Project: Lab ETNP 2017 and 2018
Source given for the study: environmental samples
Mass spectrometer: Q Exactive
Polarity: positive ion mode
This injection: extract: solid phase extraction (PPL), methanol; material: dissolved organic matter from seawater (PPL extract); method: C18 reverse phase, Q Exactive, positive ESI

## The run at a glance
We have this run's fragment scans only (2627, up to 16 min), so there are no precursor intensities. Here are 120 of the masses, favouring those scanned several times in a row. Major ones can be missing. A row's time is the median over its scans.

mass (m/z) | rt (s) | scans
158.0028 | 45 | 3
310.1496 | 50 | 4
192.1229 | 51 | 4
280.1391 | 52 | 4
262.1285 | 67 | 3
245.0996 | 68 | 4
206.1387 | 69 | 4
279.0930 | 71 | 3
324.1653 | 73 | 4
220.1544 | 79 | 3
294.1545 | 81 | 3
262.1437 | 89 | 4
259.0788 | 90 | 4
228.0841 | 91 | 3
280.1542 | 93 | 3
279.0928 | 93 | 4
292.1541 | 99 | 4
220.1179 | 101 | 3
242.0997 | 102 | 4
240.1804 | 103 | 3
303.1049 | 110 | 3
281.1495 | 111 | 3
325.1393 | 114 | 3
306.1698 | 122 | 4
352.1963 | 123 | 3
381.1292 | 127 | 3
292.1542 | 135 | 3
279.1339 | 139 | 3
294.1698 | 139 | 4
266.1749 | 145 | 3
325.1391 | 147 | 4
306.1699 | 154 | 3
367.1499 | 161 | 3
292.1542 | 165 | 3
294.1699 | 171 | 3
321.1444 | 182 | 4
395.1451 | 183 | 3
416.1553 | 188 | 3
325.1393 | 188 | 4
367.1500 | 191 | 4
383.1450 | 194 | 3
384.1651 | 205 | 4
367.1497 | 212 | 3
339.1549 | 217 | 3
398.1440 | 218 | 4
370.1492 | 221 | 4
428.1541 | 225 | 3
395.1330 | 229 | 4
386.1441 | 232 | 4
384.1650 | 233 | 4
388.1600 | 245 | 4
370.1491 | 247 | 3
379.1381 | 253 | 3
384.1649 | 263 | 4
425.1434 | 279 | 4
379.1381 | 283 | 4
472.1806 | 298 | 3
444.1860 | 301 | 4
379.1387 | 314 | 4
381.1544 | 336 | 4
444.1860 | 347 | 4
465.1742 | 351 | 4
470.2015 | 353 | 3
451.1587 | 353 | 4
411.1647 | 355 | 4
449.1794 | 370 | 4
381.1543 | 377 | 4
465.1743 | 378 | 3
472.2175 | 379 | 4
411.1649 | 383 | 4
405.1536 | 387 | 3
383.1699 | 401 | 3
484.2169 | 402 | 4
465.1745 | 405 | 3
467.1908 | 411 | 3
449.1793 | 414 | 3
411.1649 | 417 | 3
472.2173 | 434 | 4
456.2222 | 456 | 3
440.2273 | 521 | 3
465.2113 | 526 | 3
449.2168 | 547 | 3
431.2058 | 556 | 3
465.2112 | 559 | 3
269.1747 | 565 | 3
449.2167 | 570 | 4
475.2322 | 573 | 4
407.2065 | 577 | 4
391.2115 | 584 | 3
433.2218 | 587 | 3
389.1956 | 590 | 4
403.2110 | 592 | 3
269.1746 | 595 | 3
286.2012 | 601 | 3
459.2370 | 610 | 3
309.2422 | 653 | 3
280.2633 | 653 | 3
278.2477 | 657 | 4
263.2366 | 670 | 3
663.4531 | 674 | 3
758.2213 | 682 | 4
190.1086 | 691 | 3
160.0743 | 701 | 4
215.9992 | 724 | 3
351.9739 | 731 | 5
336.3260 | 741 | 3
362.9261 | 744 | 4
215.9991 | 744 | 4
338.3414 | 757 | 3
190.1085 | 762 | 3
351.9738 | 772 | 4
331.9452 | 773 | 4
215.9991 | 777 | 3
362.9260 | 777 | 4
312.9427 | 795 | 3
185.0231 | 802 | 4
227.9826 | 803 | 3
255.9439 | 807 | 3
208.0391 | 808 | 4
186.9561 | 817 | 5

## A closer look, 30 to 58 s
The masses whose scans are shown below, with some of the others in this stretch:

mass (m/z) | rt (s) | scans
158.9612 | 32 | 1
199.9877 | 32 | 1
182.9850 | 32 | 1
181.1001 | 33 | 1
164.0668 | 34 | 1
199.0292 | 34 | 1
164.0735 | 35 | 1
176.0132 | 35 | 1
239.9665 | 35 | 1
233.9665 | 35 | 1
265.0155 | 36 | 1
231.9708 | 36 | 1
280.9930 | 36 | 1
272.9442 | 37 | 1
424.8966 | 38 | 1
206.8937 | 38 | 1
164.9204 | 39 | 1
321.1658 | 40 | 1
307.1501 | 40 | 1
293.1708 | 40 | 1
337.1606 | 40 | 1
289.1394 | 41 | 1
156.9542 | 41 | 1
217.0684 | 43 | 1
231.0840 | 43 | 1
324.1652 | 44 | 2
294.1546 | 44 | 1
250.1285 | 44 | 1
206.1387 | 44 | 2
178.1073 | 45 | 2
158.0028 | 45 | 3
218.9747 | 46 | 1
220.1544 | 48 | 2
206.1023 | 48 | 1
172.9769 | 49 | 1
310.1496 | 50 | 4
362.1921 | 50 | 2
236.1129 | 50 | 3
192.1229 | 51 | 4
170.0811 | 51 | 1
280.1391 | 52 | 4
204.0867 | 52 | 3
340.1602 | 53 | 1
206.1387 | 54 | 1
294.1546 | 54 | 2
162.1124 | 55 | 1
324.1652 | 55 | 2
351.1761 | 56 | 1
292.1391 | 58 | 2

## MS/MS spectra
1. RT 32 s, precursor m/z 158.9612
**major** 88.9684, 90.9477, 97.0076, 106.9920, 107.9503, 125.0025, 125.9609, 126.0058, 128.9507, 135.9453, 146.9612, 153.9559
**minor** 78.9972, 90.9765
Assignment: Likely iron adduct ion: FeC3H5NO3+.

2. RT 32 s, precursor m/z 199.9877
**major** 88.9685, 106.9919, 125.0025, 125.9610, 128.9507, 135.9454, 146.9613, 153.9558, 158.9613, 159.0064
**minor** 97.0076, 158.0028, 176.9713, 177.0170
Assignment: Likely iron adduct ion: FeC5H8N2O3+.

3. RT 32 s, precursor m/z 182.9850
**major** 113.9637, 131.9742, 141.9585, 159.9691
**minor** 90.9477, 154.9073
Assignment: Reads as inorganic or metal-containing ion.

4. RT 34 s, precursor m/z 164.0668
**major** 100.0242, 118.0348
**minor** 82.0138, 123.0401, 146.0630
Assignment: Likely magnesium adduct ion: MgC6H10N3O+.

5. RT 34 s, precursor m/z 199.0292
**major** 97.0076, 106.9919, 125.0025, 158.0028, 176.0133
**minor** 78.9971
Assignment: Likely calcium adduct ion: CaC8H7N4+. A better scan would help confirm this.

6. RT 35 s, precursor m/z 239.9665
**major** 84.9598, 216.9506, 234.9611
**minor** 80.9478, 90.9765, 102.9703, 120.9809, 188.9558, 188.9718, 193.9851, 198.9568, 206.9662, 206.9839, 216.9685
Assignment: Reads as inorganic or metal-containing ion.

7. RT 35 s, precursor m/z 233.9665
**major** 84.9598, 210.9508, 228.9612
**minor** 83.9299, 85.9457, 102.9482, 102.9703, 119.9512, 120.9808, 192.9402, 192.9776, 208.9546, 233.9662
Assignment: Reads as inorganic or metal-containing ion.

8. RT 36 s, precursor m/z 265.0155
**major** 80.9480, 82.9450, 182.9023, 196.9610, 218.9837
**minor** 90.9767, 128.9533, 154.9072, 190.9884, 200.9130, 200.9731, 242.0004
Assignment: Reads as inorganic or metal-containing ion.

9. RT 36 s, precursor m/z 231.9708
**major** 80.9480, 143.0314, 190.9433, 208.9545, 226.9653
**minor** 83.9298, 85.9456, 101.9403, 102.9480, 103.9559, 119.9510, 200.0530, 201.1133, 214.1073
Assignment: Reads as inorganic or metal-containing ion.

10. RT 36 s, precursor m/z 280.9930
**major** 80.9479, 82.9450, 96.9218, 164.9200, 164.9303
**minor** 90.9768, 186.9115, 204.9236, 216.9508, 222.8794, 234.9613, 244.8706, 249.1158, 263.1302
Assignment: Reads as inorganic or metal-containing ion.

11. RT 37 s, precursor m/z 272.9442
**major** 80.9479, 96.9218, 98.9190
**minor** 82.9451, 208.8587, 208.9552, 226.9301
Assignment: Reads as inorganic or metal-containing ion.

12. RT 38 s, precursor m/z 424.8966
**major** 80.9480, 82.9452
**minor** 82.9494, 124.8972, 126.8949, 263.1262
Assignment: Reads as inorganic or metal-containing ion.

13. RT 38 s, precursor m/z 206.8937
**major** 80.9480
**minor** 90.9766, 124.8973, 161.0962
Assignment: Likely salt cluster ion: CHO2Cl2Na4+.

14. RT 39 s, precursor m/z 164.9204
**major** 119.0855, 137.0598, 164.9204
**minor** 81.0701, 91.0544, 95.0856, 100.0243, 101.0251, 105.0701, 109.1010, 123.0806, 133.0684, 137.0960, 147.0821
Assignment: Not annotated.

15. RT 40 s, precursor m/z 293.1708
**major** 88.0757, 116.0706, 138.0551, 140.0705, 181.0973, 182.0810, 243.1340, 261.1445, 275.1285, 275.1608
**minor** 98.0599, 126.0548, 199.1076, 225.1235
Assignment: Neutral losses: H2O to 275.1608, CH4O to 261.1445. Formula candidates: C12H25N2O6+ 0.89. Top candidate: [M+H]+ of C12H24N2O6. Under C12H25N2O6+: peaks explained: 275.1608 C12H23N2O5+, 261.1445 C11H21N2O5+, 243.1340 C11H19N2O4+, 225.1235 C11H17N2O3+, 199.1076 C9H15N2O3+, 182.0810 C9H12NO3+, 181.0973 C9H13N2O2+, 140.0705 C7H10NO2+, 138.0551 C7H8NO2+, 126.0548 C6H8NO2+, 116.0706 C5H10NO2+, 98.0599 C5H8NO+, 88.0757 C4H10NO+.

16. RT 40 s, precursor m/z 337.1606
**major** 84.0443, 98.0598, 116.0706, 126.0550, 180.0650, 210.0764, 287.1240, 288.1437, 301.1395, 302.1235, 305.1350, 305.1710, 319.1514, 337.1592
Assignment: Ion C13H25N2O8+, likely [M+H]+ of C13H24N2O8; structure open.
Annotated peaks:
84.0443: C4H6NO+
98.0598: C5H8NO+
116.0706: C5H10NO2+
126.0550: C6H8NO2+
180.0650: C9H10NO3+
210.0764: C10H12NO4+
287.1240: C12H19N2O6+
301.1395: C13H21N2O6+ (2 H2O lost)
302.1235: C13H20NO7+ (H2O + NH3 lost)
305.1350: C12H21N2O7+ (CH4O lost)
337.1592: precursor

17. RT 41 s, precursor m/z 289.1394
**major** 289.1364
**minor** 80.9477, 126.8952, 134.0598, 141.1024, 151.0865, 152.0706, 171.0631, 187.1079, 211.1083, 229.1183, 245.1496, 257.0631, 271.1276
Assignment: Neutral losses: CO2 to 245.1496, C2H4O2 to 229.1183. By mass alone: 152.0706 C8H10NO2+, 151.0865 C8H11N2O+, 141.1024 C7H13N2O+.

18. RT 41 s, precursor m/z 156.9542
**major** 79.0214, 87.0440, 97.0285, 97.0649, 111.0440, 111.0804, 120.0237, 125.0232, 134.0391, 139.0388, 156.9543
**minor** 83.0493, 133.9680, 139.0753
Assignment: Unassigned.

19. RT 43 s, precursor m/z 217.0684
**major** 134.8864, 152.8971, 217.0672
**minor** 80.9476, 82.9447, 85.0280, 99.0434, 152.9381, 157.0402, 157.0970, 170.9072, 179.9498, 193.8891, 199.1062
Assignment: Best ion formula, uncertain: C7H14NaO6+. A better scan would help confirm this.

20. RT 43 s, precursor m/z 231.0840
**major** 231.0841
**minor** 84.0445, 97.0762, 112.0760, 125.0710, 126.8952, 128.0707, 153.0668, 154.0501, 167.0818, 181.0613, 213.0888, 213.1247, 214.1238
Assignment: Best ion formula, uncertain: C8H16NaO6+. A better scan would help confirm this.

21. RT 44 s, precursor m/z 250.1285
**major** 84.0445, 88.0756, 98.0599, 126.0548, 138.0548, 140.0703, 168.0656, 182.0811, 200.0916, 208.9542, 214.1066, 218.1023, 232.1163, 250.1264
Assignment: Neutral losses: CH4O to 218.1023, 2 H2O to 214.1066, C6H10O5 to 88.0756. By mass alone: 98.0599 C5H8NO+, 88.0756 C4H10NO+, 84.0445 C4H6NO+. Often a marker: 84.0445 (glutamate or glutamine fragment); isomers are possible.

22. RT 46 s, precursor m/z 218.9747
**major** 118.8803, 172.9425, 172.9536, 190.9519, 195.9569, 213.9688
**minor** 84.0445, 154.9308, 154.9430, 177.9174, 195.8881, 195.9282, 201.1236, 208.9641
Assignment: Reads as inorganic or metal-containing ion.

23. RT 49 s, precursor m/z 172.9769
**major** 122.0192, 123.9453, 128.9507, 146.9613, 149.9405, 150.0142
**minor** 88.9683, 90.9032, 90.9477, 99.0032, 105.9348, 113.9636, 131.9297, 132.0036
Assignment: Reads as inorganic or metal-containing ion.

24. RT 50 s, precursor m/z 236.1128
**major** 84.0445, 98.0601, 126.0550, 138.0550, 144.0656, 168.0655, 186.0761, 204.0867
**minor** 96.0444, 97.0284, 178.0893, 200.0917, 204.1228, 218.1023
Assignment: [M+H]+ of C9H17NO6; probably Methyl 2-acetamido-2-deoxy-glucopyranoside, COC1OC(CO)C(O)C(O)C1NC(C)=O or a near isomer. Class: Organooxygen compounds.
Annotated peaks:
84.0445: C4H6NO+
96.0444: C5H6NO+
97.0284: C5H5O2+
98.0601: C5H8NO+
126.0550: C6H8NO2+
138.0550: C7H8NO2+
144.0656: C6H10NO3+ (C3H8O3 lost)
168.0655: C8H10NO3+
186.0761: C8H12NO4+
200.0917: C9H14NO4+ (2 H2O lost)
204.0867: C8H14NO5+ (CH4O lost)
218.1023: C9H16NO5+ (H2O lost)

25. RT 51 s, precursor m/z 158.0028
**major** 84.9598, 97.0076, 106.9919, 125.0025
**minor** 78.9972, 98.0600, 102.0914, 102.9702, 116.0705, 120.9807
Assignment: Likely calcium adduct ion: CaC6H4N3+.

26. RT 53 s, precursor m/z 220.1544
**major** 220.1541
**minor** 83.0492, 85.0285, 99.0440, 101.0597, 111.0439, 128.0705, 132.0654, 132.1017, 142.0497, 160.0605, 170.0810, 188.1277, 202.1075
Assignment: Ion C10H22NO4+, likely [M+H]+ of C10H21NO4; structure open.
Annotated peaks:
83.0492: C5H7O+
85.0285: C4H5O2+
99.0440: C5H7O2+
101.0597: C5H9O2+
111.0439: C6H7O2+
132.0654: C5H10NO3+ (C5H12O lost)
132.1017: C6H14NO2+ (C4H8O2 lost)
188.1277: C9H18NO3+ (CH4O lost)
220.1541: precursor

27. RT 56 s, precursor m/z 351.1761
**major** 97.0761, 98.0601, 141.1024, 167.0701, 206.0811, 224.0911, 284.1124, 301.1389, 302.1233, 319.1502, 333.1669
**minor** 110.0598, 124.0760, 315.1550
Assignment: Ion C14H27N2O8+, likely [M+H]+ of C14H26N2O8; structure open. Class: Organooxygen compounds.
Annotated peaks:
97.0761: C5H9N2+
98.0601: C5H8NO+
110.0598: C6H8NO+
124.0760: C7H10NO+
141.1024: C7H13N2O+
167.0701: C9H11O3+
206.0811: C11H12NO3+
224.0911: C11H14NO4+
284.1124: C13H18NO6+
301.1389: C13H21N2O6+
302.1233: C13H20NO7+
315.1550: C14H23N2O6+ (2 H2O lost)
319.1502: C13H23N2O7+ (CH4O lost)

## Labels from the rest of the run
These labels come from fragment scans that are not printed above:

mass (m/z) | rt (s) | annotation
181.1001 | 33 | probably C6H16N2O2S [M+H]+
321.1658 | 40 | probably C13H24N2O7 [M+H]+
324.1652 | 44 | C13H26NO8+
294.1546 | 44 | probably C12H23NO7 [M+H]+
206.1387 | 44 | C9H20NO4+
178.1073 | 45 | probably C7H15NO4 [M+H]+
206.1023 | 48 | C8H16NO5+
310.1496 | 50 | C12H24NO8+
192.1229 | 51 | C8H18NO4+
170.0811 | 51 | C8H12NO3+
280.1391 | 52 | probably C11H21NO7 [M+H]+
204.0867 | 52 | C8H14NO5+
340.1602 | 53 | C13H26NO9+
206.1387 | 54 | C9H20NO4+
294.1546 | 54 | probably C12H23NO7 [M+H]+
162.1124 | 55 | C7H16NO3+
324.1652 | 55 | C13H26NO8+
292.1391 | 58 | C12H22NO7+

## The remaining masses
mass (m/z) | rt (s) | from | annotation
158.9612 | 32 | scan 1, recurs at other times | probably an iron adduct ion (perhaps background, or a peak's tail)
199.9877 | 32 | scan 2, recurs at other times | probably an iron adduct ion (perhaps background, or a peak's tail)
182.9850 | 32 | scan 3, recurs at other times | probably an inorganic or metal-containing ion (perhaps background, or a peak's tail)
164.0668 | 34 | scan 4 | probably a magnesium adduct ion
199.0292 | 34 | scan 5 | probably a calcium adduct ion
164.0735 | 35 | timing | probably [M+H-NH3]+ of the molecule that gives 181.1001 (C6H16N2O2S)
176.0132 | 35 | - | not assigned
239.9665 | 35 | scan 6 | probably an inorganic or metal-containing ion
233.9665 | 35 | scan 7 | probably an inorganic or metal-containing ion
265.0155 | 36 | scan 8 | probably an inorganic or metal-containing ion
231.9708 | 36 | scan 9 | probably an inorganic or metal-containing ion
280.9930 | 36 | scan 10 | probably an inorganic or metal-containing ion
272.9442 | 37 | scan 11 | probably an inorganic or metal-containing ion
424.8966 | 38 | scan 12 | probably an inorganic or metal-containing ion
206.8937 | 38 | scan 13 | probably a salt cluster ion
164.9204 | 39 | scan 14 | not assigned
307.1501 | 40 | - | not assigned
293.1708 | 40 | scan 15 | not assigned
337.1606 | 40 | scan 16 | probably C13H24N2O8 [M+H]+
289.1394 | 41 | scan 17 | not assigned
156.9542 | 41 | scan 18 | not assigned
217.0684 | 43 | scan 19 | tentatively C7H14NaO6+
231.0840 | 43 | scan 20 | tentatively C8H16NaO6+
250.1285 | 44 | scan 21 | not assigned
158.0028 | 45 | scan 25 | probably a calcium adduct ion
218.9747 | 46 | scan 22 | probably an inorganic or metal-containing ion
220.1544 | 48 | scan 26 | probably C10H21NO4 [M+H]+
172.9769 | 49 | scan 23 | probably an inorganic or metal-containing ion
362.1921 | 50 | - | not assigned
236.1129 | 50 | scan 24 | likely Methyl 2-acetamido-2-deoxy-glucopyranoside or an isomer, C9H17NO6 [M+H]+
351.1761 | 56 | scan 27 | probably C14H26N2O8 [M+H]+

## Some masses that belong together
- At 33 s, 2 masses probably come from one molecule, C6H16N2O2S: 181.1001 [M+H]+ and 164.0735 [M+H-NH3]+.